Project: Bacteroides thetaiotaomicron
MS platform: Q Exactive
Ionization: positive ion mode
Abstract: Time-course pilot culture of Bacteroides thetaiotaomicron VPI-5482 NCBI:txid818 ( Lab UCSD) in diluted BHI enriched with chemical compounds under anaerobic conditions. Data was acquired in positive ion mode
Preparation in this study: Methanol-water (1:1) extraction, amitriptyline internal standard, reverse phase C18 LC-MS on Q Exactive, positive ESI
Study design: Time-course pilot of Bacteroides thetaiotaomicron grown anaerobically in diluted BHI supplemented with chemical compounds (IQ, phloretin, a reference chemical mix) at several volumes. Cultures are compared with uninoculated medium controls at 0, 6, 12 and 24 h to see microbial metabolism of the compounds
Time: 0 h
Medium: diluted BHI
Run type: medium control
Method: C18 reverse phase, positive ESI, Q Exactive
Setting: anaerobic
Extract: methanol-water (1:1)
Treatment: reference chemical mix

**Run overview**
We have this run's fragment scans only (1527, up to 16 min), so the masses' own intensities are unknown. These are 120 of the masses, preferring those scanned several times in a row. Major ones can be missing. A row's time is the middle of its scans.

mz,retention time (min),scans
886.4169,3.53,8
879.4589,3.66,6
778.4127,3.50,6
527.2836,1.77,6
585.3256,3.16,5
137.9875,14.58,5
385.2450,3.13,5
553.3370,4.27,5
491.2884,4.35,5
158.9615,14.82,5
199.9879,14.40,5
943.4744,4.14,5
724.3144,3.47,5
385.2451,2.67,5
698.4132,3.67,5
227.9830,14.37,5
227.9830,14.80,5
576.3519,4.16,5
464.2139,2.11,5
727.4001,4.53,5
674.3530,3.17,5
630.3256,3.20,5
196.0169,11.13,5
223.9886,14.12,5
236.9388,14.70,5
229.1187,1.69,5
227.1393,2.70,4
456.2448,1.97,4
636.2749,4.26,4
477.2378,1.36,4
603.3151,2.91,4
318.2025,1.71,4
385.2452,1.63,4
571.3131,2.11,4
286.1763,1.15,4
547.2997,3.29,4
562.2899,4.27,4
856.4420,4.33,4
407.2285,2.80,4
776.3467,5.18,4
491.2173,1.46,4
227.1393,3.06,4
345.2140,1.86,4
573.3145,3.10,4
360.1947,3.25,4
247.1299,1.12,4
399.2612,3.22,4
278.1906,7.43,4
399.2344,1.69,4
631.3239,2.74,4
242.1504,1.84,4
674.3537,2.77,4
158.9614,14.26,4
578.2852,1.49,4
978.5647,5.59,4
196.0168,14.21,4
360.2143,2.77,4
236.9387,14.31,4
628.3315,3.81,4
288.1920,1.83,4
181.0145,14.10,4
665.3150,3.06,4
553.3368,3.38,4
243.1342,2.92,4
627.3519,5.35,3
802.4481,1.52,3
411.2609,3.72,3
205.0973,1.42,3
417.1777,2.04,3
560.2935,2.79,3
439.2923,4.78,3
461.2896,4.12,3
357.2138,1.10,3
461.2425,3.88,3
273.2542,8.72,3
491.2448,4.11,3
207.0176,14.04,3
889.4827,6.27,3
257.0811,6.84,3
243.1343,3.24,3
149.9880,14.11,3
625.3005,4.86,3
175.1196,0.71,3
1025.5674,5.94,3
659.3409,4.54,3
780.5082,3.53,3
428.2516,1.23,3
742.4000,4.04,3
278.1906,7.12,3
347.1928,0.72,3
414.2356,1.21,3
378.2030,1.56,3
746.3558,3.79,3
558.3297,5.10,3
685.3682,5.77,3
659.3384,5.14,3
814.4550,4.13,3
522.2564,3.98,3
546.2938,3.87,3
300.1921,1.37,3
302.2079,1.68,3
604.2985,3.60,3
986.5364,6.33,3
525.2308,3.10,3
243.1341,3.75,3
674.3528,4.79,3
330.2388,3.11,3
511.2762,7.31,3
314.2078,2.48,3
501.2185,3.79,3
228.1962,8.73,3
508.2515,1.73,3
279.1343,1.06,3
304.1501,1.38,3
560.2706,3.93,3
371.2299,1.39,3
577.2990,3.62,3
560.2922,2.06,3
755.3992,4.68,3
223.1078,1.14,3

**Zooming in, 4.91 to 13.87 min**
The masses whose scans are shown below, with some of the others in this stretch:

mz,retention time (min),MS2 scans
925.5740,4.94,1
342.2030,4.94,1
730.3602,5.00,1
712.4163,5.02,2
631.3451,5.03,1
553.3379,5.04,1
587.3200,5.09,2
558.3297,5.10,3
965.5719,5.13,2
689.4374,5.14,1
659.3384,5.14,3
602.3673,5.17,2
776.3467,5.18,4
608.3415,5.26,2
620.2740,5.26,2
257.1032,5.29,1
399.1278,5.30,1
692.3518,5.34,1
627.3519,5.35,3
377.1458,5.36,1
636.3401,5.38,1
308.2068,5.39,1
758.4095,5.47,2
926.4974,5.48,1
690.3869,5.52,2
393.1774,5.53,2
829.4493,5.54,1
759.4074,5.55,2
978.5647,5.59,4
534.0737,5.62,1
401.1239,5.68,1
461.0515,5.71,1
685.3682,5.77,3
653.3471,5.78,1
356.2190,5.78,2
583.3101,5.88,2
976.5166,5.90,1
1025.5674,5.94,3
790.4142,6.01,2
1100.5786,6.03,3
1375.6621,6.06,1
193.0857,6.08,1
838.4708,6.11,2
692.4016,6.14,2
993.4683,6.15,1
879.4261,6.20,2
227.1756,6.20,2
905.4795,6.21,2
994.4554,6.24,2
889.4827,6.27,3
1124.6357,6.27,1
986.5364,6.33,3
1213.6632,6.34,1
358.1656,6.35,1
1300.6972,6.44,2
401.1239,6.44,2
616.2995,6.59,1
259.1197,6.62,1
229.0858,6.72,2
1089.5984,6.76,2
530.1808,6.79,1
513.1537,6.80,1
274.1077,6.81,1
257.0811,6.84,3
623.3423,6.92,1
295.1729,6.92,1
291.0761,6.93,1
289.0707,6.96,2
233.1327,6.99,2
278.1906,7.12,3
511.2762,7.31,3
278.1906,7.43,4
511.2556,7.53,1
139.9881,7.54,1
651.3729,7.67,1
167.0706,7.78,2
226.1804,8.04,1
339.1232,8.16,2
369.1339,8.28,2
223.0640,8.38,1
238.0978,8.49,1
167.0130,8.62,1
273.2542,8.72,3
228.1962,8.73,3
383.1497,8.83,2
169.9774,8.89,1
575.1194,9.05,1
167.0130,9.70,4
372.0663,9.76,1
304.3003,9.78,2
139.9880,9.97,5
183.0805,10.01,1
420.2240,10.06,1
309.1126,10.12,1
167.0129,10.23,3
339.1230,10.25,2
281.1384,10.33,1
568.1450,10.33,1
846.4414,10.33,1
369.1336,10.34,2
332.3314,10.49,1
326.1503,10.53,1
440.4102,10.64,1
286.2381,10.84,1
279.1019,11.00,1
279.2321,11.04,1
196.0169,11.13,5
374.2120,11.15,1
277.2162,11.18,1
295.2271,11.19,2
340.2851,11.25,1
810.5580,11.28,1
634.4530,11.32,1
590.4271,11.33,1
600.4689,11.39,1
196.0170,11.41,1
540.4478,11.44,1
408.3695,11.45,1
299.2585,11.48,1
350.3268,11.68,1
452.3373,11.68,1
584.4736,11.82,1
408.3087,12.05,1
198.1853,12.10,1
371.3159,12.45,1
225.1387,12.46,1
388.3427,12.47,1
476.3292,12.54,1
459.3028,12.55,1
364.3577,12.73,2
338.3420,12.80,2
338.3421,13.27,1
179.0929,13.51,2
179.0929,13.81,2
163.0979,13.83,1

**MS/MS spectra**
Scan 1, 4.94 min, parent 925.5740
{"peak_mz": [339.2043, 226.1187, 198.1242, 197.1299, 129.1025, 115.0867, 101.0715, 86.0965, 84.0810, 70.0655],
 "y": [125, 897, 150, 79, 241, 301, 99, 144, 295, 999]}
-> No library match. Formula: undetermined. Small ions: 129.1025 C6H13N2O+, 115.0867 C5H11N2O+, 86.0965 C5H12N+, 84.0810 C5H10N+, 70.0655 C4H8N+.

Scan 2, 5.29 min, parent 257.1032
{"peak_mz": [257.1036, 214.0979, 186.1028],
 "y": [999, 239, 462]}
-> Fragment formulas: 214.0979 C12H12N3O+, 186.1028 C11H12N3+. Likely Lumiflavin, Cc1cc2nc3c(O)nc(=O)nc-3n(C)c2cc1C (C13H12N4O2, [M+H]+). Class: Pteridines and derivatives.
Chance of each structure for C13H12N4O2 [M+H]+:
Lumiflavin, Cc1cc2nc3c(O)nc(=O)nc-3n(C)c2cc1C: 0.82
not listed: 0.18

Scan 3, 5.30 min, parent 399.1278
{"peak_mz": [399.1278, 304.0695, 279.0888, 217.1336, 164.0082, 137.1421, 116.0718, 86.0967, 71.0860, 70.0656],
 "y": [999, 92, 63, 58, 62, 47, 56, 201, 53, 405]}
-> Likely Riboflavin, Cc1cc2nc3c(=O)[nH]c(=O)nc-3n(CC(O)C(O)C(O)CO)c2cc1C (C17H20N4O6, [M+Na]+). Class: Pteridines and derivatives. Another ion of the same compound would help confirm this.

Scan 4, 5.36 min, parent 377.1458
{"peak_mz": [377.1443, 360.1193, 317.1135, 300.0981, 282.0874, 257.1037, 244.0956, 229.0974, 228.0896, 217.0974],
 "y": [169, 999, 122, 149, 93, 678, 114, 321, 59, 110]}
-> Appears at about the same time as scan 3, and the two masses fit one molecule, C17H20N4O6, as [M+Na]+ there and [M+H]+ here. Peaks explained: 360.1193 C17H18N3O6+, 317.1135 C16H17N2O5+, 300.0981 C15H14N3O4+, 257.1037 C13H13N4O2+, 229.0974 C13H13N2O2+, 217.0974 C12H13N2O2+. Likely Riboflavin, Cc1cc2nc3c(=O)[nH]c(=O)nc-3n(CC(O)C(O)C(O)CO)c2cc1C (C17H20N4O6, [M+H]+). Class: Pteridines and derivatives.
Chance of each structure for C17H20N4O6 [M+H]+:
Riboflavin, Cc1cc2nc3c(=O)[nH]c(=O)nc-3n(CC(O)C(O)C(O)CO)c2cc1C: 0.83
not listed: 0.17

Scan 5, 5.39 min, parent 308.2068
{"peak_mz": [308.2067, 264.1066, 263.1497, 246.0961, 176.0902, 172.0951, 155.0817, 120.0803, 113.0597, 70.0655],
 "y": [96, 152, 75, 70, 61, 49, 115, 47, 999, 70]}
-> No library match. Ranked ion formulas (unconfirmed): C14H30NO6+, score 0.53. Small ions: 70.0655 C4H8N+.

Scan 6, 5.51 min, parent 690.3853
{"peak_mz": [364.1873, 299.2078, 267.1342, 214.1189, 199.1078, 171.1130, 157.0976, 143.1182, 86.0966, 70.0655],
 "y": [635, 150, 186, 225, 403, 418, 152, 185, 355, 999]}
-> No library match. Formula: undetermined. Small ions: 171.1130 C8H15N2O2+, 157.0976 C7H13N2O2+, 143.1182 C7H15N2O+, 86.0966 C5H12N+, 70.0655 C4H8N+.

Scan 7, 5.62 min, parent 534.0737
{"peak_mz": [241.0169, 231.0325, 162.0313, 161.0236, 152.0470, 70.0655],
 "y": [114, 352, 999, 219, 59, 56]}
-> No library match. Ranked ion formulas (unconfirmed): C19H20NO17+, score 0.64; C20H24NO12S2+, score 0.22. Assuming C19H20NO17+: fragments: 161.0236 C9H5O3+, 70.0655 C4H8N+.

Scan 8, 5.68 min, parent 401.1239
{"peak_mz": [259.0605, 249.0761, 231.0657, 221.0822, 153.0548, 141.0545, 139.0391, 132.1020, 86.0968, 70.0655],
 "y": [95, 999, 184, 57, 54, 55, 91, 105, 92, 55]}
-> Fragments: 259.0605 C14H11O5+, 249.0761 C13H13O5+, 231.0657 C13H11O4+, 153.0548 C8H9O3+, 141.0545 C7H9O3+, 139.0391 C7H7O3+. Best ion formula, uncertain: C21H21O8+.
Chance of each structure for C21H20O8 [M+H]+:
COc1cc(OC2OC(c3ccc(O)c(OC)c3)C3C(=O)C=C(O)C23)ccc1O: 0.31
bis(4-formyl-2-methoxyphenyl) pentanedioate, COc1cc(C=O)ccc1OC(=O)CCCC(=O)Oc1ccc(C=O)cc1OC: 0.05
not listed: 0.64

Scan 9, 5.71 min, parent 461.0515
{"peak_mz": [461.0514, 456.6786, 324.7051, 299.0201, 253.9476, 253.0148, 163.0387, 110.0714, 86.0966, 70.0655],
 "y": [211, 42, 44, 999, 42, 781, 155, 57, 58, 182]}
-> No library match. Formula: undetermined. Small ions: 110.0714 C5H8N3+, 86.0966 C5H12N+, 70.0655 C4H8N+.

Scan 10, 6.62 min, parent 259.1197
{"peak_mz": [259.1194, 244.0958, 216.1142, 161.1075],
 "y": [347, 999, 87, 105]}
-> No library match. Ranked ion formulas (unconfirmed): C13H15N4O2+, score 0.51. The first would be C13H14N4O2 as [M+H]+. Small ions: 161.1075 C10H13N2+.

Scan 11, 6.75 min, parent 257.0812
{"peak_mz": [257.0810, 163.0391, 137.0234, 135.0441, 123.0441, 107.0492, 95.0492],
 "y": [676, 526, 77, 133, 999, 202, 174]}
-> Assigned product ions: 163.0391 C9H7O3+, 123.0441 C7H7O2+, 107.0492 C7H7O+. [M+H]+ of Dihydrodaidzein (C15H12O4); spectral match. O=C1c2ccc(O)cc2OCC1c1ccc(O)cc1. (Isoflavonoids)

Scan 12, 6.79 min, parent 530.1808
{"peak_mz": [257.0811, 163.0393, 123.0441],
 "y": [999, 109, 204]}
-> Elutes with scan 11, and together they fit one molecule, C15H12O4, as [M+H]+ there and [2M+NH4]+ here. So this ion is probably C30H28NO8+.

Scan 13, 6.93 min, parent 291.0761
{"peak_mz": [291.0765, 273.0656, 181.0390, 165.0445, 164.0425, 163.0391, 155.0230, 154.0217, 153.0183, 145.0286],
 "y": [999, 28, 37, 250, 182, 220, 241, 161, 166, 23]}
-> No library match. Ranked ion formulas (unconfirmed): C9H15N4O5S+, score 0.16. Mass differences fit H2O to 273.0656.

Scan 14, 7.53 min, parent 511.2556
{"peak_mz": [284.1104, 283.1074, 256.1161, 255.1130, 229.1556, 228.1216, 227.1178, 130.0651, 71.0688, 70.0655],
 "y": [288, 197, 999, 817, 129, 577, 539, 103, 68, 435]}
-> Ion C27H35N4O6+, likely [M+H]+ of C27H34N4O6; structure open.

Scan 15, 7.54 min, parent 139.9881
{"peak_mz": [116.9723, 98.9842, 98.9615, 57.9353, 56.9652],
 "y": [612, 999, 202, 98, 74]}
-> Reads as inorganic or metal-containing ion.

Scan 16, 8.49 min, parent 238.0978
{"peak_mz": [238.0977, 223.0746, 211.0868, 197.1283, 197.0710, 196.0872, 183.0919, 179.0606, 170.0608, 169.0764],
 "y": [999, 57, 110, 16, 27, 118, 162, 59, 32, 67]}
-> Assigned ions: 196.0872 C12H10N3+, 183.0919 C12H11N2+. Composition C14H12N3O+; not identified further.

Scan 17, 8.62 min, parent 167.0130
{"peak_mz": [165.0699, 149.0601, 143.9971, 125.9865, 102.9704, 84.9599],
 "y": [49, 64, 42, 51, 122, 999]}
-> Reads as inorganic or metal-containing ion.

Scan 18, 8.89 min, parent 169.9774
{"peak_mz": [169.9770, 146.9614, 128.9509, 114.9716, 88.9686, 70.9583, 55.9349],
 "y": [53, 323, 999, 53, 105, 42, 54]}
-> Reads as inorganic or metal-containing ion.

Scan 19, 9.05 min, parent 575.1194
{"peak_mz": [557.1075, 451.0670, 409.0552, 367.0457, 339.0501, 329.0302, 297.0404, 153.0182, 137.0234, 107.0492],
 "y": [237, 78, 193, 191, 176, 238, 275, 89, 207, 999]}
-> Ion C30H23O12+, likely [M+H]+ of C30H22O12; structure open.

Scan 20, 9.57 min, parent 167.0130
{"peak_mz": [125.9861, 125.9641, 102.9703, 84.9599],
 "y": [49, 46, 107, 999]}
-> Reads as inorganic or metal-containing ion.

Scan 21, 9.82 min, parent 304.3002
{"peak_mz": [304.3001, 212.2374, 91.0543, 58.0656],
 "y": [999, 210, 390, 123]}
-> Peaks explained: 212.2374 C14H30N+, 91.0543 C7H7+. [M]+ of C21H38N: Benzododecinium, CCCCCCCCCCCC[N+](C)(C)Cc1ccccc1, or an isomer much like it. Class: Benzene and substituted derivatives.

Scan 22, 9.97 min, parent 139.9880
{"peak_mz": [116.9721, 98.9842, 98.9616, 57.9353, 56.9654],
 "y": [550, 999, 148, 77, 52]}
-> Reads as inorganic or metal-containing ion.

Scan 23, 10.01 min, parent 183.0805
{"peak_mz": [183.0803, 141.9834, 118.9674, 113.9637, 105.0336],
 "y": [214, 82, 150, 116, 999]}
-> [M+H]+ of C13H10O; best candidate, uncertain: Benzophenone, O=C(c1ccccc1)c1ccccc1. This spectrum alone may not be enough to confirm it.
Chance of each structure for C13H10O [M+H]+:
Benzophenone, O=C(c1ccccc1)c1ccccc1: 0.58
1-phenylhepta-3,5-diyn-1-one, CC#CC#CCC(=O)c1ccccc1: 0.03
not listed: 0.39

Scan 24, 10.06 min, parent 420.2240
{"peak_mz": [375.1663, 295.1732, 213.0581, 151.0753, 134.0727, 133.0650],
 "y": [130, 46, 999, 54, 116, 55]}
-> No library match. Ranked ion formulas (unconfirmed): C20H38NO4S2+, score 0.23. Mass differences fit C2H7N to 375.1663.

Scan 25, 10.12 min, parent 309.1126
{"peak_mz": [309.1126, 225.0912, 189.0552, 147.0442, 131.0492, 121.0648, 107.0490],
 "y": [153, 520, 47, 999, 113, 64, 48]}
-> Characteristic ions: 147.0442 coumaroyl acylium. Bisdemethoxycurcumin, C19H16O4, [M+H]+, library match (level 2). SMILES O=C(C=Cc1ccc(O)cc1)CC(=O)C=Cc1ccc(O)cc1 The spectrum does not separate it from 5-hydroxy-1,7-bis(4-hydroxyphenyl)hepta-1,4,6-trien-3-one (O=C(C=Cc1ccc(O)cc1)C=C(O)C=Cc1ccc(O)cc1). Belongs to Phenylpropanoids and polyketides > Diarylheptanoids.

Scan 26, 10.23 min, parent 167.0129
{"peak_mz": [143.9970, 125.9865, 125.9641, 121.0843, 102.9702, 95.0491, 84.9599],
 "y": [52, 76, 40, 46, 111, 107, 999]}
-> Reads as inorganic or metal-containing ion.

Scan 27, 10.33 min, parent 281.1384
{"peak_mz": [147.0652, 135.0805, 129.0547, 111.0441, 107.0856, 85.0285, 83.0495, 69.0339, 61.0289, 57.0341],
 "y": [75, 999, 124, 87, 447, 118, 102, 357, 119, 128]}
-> Peaks explained: 135.0805 C9H11O+, 107.0856 C8H11+, 69.0339 C4H5O+, 57.0341 C3H5O+. Composition C15H21O5+; not identified further.
Chance of each structure for C15H22O6 [M+H-H2O]+:
Cc1ccc(C2OC(CO)C(O)C(C(O)CO)O2)cc1C: 0.27
Cc1ccc(C2OCC(O)C(C(O)C(O)CO)O2)cc1C: 0.09
Cc1ccc(C2OCC(O)C(C(O)C(O)CO)O2)c(C)c1: 0.07
not listed: 0.57

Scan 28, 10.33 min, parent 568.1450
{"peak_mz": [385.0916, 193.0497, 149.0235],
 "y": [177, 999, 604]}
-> Peaks explained: 385.0916 C20H17O8+, 193.0497 C10H9O4+, 149.0235 C8H5O3+. [M+NH4]+ of C28H22O12; a weak lead is O=C(O)c1ccc(C(=O)OCCOC(=O)c2ccc(C(=O)OCCOC(=O)c3ccc(C(=O)O)cc3)cc2)cc1 or something close to it. Class: Carboxylic acids and derivatives.
Chance of each structure for C28H22O12 [M+NH4]+:
O=C(O)c1ccc(C(=O)OCCOC(=O)c2ccc(C(=O)OCCOC(=O)c3ccc(C(=O)O)cc3)cc2)cc1: 0.35
O=C(O)c1ccccc1C(=O)OCCOC(=O)c1ccccc1C(=O)OCCOC(=O)c1ccccc1C(=O)O (in silico): 0.04
not listed: 0.61

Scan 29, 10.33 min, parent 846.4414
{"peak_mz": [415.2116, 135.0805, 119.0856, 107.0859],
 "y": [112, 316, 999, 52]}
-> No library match. Formula: undetermined. Small ions: 135.0805 C9H11O+, 119.0856 C9H11+, 107.0859 C8H11+.

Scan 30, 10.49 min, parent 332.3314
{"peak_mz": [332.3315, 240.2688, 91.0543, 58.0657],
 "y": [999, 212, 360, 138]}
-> Assigned ions: 240.2688 C16H34N+, 91.0543 C7H7+, 58.0657 C3H8N+. [M]+ of C23H42N: Benzyl-dimethyl-tetradecylammonium, CCCCCCCCCCCCCC[N+](C)(C)Cc1ccccc1, or an isomer much like it. Class: Benzene and substituted derivatives.

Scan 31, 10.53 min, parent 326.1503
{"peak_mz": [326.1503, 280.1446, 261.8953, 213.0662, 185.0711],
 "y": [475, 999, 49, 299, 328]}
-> Ion C18H20N3O3+, likely [M+H]+ of C18H19N3O3; structure open.
Chance of each structure for C18H19N3O3 [M+H]+:
CCC(C)C(NC(=O)c1cc2c(cn1)[nH]c1ccccc12)C(=O)O: 0.05
CC(C)CC(NC(=O)c1nccc2c1[nH]c1ccccc12)C(=O)O (in silico): 0.04
CC(C)CC(NC(=O)c1cc2c(cn1)[nH]c1ccccc12)C(=O)O: 0.03
not listed: 0.88

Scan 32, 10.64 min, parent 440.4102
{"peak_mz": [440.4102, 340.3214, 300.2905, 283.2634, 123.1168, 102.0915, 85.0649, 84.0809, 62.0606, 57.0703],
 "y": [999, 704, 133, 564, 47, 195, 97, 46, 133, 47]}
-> Ion C27H54NO3+, likely [M+H]+ of C27H53NO3; structure open.
Chance of each structure for C27H53NO3 [M+H]+:
CCCCCCCCCCCCCCCC(=O)OCCN1C(C)(C)CC(O)CC1(C)C (in silico): 0.20
not listed: 0.80

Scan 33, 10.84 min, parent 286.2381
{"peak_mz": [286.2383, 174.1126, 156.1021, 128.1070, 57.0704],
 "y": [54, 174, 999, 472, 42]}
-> Ion C16H32NO3+, likely [M+H]+ of C16H31NO3; structure open.

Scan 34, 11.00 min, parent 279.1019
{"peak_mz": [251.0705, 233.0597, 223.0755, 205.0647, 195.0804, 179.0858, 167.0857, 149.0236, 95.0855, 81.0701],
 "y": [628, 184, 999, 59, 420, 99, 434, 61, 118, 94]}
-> Peaks explained: 251.0705 C16H11O3+, 223.0755 C15H11O2+. Composition C18H15O3+; not identified further.

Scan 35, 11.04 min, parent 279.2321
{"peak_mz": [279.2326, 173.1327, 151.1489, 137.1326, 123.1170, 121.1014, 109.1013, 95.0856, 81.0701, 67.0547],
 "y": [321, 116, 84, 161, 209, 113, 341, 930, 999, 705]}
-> Composition C18H31O2+; not identified further. Class: Fatty Acyls.

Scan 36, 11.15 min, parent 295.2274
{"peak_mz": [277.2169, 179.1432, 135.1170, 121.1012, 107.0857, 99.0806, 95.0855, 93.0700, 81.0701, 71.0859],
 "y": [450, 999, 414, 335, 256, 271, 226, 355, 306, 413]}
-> Assigned product ions: 277.2169 C18H29O2+, 179.1432 C12H19O+, 135.1170 C10H15+, 71.0859 C5H11+. Lipid FA 18:3;O (C18H30O3, [M+H]+), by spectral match. Class: fatty acid.

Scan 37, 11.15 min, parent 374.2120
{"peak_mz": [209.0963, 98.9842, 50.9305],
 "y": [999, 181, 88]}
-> Composition C25H28NO2+; not identified further.

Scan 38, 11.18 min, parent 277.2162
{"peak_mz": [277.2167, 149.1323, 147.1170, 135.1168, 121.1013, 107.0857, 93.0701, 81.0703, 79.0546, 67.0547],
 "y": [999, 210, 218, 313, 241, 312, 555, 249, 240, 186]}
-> Elutes with scan 36, and the two masses fit one molecule, C18H30O3, as [M+H]+ there and [M+H-H2O]+ here. That would make the ion C18H29O2+.

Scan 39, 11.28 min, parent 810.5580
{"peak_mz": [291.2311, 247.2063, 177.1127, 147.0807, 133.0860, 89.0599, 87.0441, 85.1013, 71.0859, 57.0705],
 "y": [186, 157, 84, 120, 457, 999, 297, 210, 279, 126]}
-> Ion C41H80NO14+, likely [M+NH4]+ of C41H76O14; structure open. Class: Phenol ethers.
Chance of each structure for C41H76O14 [M+NH4]+:
CCCCCCCCCc1ccc(OCCOCCOCCOCCOCCOCCOCCOCCOCCOCCOCCOCCOCCO)cc1: 0.46
CCCCCCC(C)(C)c1ccc(OCCOCCOCCOCCOCCOCCOCCOCCOCCOCCOCCOCCOCCO)cc1: 0.07
CCC(C)CCC(CC)c1ccc(OCCOCCOCCOCCOCCOCCOCCOCCOCCOCCOCCOCCOCCO)cc1: 0.05
CCCCCC(C)(CC)c1ccc(OCCOCCOCCOCCOCCOCCOCCOCCOCCOCCOCCOCCOCCO)cc1: 0.04
not listed: 0.38

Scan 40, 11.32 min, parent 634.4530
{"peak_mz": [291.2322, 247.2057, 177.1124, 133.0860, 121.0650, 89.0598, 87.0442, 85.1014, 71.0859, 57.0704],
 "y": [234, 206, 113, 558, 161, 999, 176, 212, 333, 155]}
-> Level 2: Nonoxynol-9 | C33H60O10 | [M+NH4]+ | CCCCCCCCCc1ccc(OCCOCCOCCOCCOCCOCCOCCOCCOCCO)cc1. Belongs to Benzenoids / Phenol ethers.

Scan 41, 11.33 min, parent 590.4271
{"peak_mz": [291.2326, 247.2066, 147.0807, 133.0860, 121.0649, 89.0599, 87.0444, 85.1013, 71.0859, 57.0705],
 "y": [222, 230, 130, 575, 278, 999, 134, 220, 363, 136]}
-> Fragments: 291.2326 C19H31O2+, 247.2066 C17H27O+, 121.0649 C8H9O+, 71.0859 C5H11+. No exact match. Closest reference: Nonoxynol-9, CCCCCCCCCc1ccc(OCCOCCOCCOCCOCCOCCOCCOCCOCCO)cc1 ([M+NH4]+ 634.4525), shifted by -44.0262 (-C2H4O). Ion C31H60NO9+, neutral C31H56O9. The scaffold is a hypothesis.

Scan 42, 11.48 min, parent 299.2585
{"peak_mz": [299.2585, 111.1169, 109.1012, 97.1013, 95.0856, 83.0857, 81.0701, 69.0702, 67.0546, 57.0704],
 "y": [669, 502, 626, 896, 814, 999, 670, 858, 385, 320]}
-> Composition C18H35O3+; not identified further.

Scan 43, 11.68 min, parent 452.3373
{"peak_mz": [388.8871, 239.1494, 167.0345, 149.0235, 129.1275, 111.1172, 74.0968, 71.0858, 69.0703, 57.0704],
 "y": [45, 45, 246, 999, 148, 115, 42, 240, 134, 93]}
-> Peaks explained: 167.0345 C8H7O4+, 149.0235 C8H5O3+, 129.1275 C8H17O+, 111.1172 C8H15+, 71.0858 C5H11+, 69.0703 C5H9+. Ion C26H46NO5+, likely [M+NH4]+ of C26H42O5; structure open. Class: Benzene and substituted derivatives.

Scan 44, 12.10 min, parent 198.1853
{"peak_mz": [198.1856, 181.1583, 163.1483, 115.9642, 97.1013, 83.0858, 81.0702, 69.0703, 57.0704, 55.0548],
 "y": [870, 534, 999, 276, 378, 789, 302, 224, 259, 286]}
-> Composition C12H24NO+; not identified further.

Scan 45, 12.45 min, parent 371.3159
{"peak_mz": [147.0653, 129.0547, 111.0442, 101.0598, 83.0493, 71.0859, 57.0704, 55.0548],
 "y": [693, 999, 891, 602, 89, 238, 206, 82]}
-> Assigned product ions: 147.0653 C6H11O4+, 129.0547 C6H9O3+, 111.0442 C6H7O2+, 101.0598 C5H9O2+, 71.0859 C5H11+, 57.0704 C4H9+. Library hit: Di(2-ethylhexyl) adipate; C22H42O4; [M+H]+; CCCCC(CC)COC(=O)CCCCC(=O)OCC(CC)CCCC. Compound class: Lipids and lipid-like molecules / Fatty Acyls.

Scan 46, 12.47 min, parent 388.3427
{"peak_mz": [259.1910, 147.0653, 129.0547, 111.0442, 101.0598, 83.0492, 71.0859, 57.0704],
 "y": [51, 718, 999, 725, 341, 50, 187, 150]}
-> Elutes with scan 45, and the two masses fit one molecule, C22H42O4, as [M+H]+ there and [M+NH4]+ here. That would make the ion C22H46NO4+.

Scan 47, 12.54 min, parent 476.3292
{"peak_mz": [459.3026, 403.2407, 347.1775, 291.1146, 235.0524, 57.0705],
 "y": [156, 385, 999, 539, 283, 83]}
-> Peaks explained: 403.2407 C24H36O3P+, 347.1775 C20H28O3P+, 291.1146 C16H20O3P+. [M+NH4]+ of C28H43O3P; best candidate, uncertain: bis(2,4-ditert-butylphenyl) hydrogen phosphite, CC(C)(C)c1ccc(OP(O)Oc2ccc(C(C)(C)C)cc2C(C)(C)C)c(C(C)(C)C)c1. Class: Benzene and substituted derivatives.
Chance of each structure for C28H43O3P [M+NH4]+:
bis(2,4-ditert-butylphenyl) hydrogen phosphite, CC(C)(C)c1ccc(OP(O)Oc2ccc(C(C)(C)C)cc2C(C)(C)C)c(C(C)(C)C)c1: 0.57
not listed: 0.43

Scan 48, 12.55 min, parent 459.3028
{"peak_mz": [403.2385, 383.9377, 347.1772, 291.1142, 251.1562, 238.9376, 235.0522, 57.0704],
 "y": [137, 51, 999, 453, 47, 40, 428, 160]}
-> Comes out with scan 47, and together they fit one molecule, C28H43O3P, as [M+NH4]+ there and [M+H]+ here. So this ion is probably C28H44O3P+.

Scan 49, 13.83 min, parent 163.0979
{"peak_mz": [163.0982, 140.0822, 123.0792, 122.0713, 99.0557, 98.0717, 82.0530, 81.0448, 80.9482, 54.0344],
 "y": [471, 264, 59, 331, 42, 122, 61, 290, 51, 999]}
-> Assigned product ions: 122.0713 C6H8N3+, 98.0717 C4H8N3+, 81.0448 C4H5N2+, 54.0344 C3H4N+. Composition C8H11N4+; not identified further.

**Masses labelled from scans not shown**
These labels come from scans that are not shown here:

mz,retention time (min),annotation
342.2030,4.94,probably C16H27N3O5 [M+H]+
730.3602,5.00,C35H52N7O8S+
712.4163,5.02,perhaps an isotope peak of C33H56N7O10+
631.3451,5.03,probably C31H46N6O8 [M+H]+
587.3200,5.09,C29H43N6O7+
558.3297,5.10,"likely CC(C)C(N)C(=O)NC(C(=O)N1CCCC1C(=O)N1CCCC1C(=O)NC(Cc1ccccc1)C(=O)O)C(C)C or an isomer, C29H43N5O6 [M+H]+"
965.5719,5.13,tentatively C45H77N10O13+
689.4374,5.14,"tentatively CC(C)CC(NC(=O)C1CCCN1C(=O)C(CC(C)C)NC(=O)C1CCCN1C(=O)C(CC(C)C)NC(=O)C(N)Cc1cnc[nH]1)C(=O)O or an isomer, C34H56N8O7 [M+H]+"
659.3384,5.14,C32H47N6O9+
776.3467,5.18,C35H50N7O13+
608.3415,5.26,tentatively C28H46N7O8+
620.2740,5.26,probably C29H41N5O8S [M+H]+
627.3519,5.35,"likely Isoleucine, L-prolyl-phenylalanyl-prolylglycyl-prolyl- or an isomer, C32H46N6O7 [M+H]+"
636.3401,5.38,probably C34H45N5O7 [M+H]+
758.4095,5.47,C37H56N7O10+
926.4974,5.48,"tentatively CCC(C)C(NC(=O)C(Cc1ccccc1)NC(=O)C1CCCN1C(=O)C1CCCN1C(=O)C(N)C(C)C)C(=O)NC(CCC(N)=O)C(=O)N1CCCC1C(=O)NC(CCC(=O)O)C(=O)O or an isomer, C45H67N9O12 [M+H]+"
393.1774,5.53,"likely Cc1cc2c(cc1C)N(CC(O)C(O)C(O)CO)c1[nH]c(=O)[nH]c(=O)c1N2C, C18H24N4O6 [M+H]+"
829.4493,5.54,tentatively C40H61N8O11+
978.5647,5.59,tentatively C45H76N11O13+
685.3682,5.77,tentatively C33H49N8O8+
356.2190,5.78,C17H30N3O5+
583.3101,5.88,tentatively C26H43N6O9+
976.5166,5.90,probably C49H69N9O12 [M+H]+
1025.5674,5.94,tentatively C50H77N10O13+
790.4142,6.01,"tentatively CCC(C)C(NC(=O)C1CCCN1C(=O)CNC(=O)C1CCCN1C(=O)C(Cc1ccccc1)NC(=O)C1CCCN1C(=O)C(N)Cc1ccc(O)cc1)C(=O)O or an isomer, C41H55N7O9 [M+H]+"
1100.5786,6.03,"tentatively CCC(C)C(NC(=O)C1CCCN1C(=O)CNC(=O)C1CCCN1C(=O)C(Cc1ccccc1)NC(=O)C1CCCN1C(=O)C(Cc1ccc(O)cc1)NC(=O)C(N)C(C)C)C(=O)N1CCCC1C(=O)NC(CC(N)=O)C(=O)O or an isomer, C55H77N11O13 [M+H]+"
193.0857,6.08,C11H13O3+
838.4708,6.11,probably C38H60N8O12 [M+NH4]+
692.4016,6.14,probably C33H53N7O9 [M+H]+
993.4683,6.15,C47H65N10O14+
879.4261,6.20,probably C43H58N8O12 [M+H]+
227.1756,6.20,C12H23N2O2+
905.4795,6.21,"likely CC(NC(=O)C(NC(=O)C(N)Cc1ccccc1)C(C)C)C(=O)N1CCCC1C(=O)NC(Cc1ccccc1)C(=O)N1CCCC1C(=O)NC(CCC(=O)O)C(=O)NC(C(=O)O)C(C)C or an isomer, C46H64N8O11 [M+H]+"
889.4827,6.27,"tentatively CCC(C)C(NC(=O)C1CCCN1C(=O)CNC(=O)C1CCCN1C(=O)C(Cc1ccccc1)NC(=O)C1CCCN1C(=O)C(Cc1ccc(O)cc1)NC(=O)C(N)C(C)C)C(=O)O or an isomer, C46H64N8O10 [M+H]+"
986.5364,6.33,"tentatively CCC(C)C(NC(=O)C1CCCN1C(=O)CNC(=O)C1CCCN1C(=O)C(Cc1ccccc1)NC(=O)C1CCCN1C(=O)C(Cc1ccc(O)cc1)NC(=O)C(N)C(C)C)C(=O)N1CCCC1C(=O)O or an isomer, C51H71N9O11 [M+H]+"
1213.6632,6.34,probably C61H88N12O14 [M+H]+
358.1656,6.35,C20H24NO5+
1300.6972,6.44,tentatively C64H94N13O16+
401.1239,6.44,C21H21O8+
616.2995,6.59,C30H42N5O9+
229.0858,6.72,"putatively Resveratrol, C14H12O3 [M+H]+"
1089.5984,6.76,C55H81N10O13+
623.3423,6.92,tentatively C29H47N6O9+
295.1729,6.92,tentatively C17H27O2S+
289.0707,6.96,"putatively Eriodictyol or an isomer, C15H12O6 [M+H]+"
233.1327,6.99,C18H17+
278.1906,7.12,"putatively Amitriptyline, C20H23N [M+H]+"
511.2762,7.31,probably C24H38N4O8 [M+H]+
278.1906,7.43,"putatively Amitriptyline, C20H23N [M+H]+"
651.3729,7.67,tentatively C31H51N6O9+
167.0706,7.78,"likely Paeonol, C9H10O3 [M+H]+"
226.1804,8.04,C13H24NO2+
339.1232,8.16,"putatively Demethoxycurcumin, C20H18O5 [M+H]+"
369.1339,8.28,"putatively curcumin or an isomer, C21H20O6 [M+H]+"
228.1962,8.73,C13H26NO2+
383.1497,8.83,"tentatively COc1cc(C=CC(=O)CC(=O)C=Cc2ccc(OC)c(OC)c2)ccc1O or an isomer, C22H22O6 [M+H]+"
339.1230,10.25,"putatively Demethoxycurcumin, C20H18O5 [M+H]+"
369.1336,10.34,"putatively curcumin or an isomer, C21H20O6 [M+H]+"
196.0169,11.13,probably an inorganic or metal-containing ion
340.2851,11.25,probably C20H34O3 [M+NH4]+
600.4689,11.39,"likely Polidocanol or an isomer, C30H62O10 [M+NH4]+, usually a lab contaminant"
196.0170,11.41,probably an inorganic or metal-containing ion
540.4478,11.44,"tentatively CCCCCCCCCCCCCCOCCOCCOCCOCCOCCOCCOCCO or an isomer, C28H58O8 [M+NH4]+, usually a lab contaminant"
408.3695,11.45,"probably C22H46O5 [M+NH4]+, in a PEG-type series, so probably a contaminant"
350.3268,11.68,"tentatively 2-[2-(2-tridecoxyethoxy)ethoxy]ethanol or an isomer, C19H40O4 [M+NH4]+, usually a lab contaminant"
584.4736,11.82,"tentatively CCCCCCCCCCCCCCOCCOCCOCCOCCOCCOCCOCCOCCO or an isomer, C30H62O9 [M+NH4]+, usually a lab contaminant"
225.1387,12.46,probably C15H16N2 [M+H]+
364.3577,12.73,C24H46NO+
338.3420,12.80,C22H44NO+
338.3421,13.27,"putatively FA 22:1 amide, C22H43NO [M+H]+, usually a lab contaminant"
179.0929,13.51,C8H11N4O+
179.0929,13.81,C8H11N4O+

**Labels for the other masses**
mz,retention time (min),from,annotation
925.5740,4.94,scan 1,unassigned
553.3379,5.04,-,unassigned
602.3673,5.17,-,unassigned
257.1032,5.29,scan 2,"likely Lumiflavin, C13H12N4O2 [M+H]+"
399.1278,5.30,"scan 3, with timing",probably [M+Na]+ of the molecule that gives 377.1458 (likely Riboflavin)
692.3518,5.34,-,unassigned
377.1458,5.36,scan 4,"likely Riboflavin, C17H20N4O6 [M+H]+"
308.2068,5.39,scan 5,unassigned
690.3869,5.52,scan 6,unassigned
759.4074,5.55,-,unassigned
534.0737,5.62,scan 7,unassigned
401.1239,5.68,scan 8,tentatively C21H21O8+
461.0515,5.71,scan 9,unassigned
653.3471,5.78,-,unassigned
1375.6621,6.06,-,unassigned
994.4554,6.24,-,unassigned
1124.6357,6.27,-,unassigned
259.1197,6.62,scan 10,unassigned
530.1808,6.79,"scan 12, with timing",probably [2M+NH4]+ of the molecule that gives 257.0811 (putatively Dihydrodaidzein)
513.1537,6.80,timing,probably [2M+H]+ of the molecule that gives 257.0811 (putatively Dihydrodaidzein)
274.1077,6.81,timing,probably [M+NH4]+ of the molecule that gives 257.0811 (putatively Dihydrodaidzein)
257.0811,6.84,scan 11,"putatively Dihydrodaidzein, C15H12O4 [M+H]+"
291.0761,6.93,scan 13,unassigned
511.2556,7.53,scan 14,probably C27H34N4O6 [M+H]+
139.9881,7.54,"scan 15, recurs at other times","probably an inorganic or metal-containing ion (perhaps background, or a peak's tail)"
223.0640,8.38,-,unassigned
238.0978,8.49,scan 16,C14H12N3O+
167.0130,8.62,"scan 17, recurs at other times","probably an inorganic or metal-containing ion (perhaps background, or a peak's tail)"
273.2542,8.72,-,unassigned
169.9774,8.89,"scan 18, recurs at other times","probably an inorganic or metal-containing ion (perhaps background, or a peak's tail)"
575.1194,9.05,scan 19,probably C30H22O12 [M+H]+
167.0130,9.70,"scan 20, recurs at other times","probably an inorganic or metal-containing ion (perhaps background, or a peak's tail)"
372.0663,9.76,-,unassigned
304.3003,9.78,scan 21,"Benzododecinium or an isomer, C21H38N [M]+, usually a lab contaminant"
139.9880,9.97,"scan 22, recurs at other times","probably an inorganic or metal-containing ion (perhaps background, or a peak's tail)"
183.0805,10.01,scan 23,"tentatively Benzophenone, C13H10O [M+H]+, usually a lab contaminant"
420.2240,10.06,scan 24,unassigned
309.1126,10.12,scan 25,"putatively Bisdemethoxycurcumin or an isomer, C19H16O4 [M+H]+"
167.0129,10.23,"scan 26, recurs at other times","probably an inorganic or metal-containing ion (perhaps background, or a peak's tail)"
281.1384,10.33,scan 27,C15H21O5+
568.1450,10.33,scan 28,"tentatively O=C(O)c1ccc(C(=O)OCCOC(=O)c2ccc(C(=O)OCCOC(=O)c3ccc(C(=O)O)cc3)cc2)cc1 or an isomer, C28H22O12 [M+NH4]+, usually a lab contaminant"
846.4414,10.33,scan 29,unassigned
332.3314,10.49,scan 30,"Benzyl-dimethyl-tetradecylammonium or an isomer, C23H42N [M]+, usually a lab contaminant"
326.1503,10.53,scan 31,probably C18H19N3O3 [M+H]+
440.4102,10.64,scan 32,probably C27H53NO3 [M+H]+
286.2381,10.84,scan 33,probably C16H31NO3 [M+H]+
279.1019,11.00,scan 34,C18H15O3+
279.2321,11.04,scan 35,C18H31O2+
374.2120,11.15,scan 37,C25H28NO2+
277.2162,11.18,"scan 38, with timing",probably [M+H-H2O]+ of the molecule that gives 295.2271 (putatively FA 18:3;O)
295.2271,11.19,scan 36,"putatively FA 18:3;O, C18H30O3 [M+H]+"
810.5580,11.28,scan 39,"probably C41H76O14 [M+NH4]+, in a PEG-type series, so probably a contaminant"
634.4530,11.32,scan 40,"putatively Nonoxynol-9, C33H60O10 [M+NH4]+, usually a lab contaminant"
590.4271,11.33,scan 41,"probably C31H56O9 [M+NH4]+, in a PEG-type series, so probably a contaminant"
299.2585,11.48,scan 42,C18H35O3+
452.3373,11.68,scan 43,probably C26H42O5 [M+NH4]+
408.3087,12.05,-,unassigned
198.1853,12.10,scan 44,C12H24NO+
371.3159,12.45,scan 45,"putatively Di(2-ethylhexyl) adipate, C22H42O4 [M+H]+, usually a lab contaminant"
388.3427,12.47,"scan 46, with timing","probably [M+NH4]+ of the molecule that gives 371.3159 (putatively Di(2-ethylhexyl) adipate), usually a lab contaminant"
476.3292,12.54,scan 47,"tentatively bis(2,4-ditert-butylphenyl) hydrogen phosphite, C28H43O3P [M+NH4]+, usually a lab contaminant"
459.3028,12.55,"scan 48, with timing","probably [M+H]+ of the molecule that gives 476.3292 (C28H43O3P), usually a lab contaminant"
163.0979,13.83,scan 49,C8H11N4+

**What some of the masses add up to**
- At 5.36 min, 2 masses probably come from one molecule, likely Riboflavin (C17H20N4O6): 377.1458 [M+H]+ and 399.1278 [M+Na]+.
- At 6.84 min, 4 masses probably come from one molecule, putatively Dihydrodaidzein (C15H12O4): 257.0811 [M+H]+, 274.1077 [M+NH4]+, 513.1537 [2M+H]+ and 530.1808 [2M+NH4]+.
- At 11.19 min, 2 masses probably come from one molecule, putatively FA 18:3;O (C18H30O3): 295.2271 [M+H]+ and 277.2162 [M+H-H2O]+.
- At 12.45 min, 2 masses probably come from one molecule, putatively Di(2-ethylhexyl) adipate (C22H42O4), usually a lab contaminant: 371.3159 [M+H]+ and 388.3427 [M+NH4]+.
- At 12.54 min, 2 masses probably come from one molecule, tentatively bis(2,4-ditert-butylphenyl) hydrogen phosphite (C28H43O3P), usually a lab contaminant: 476.3292 [M+NH4]+ and 459.3028 [M+H]+.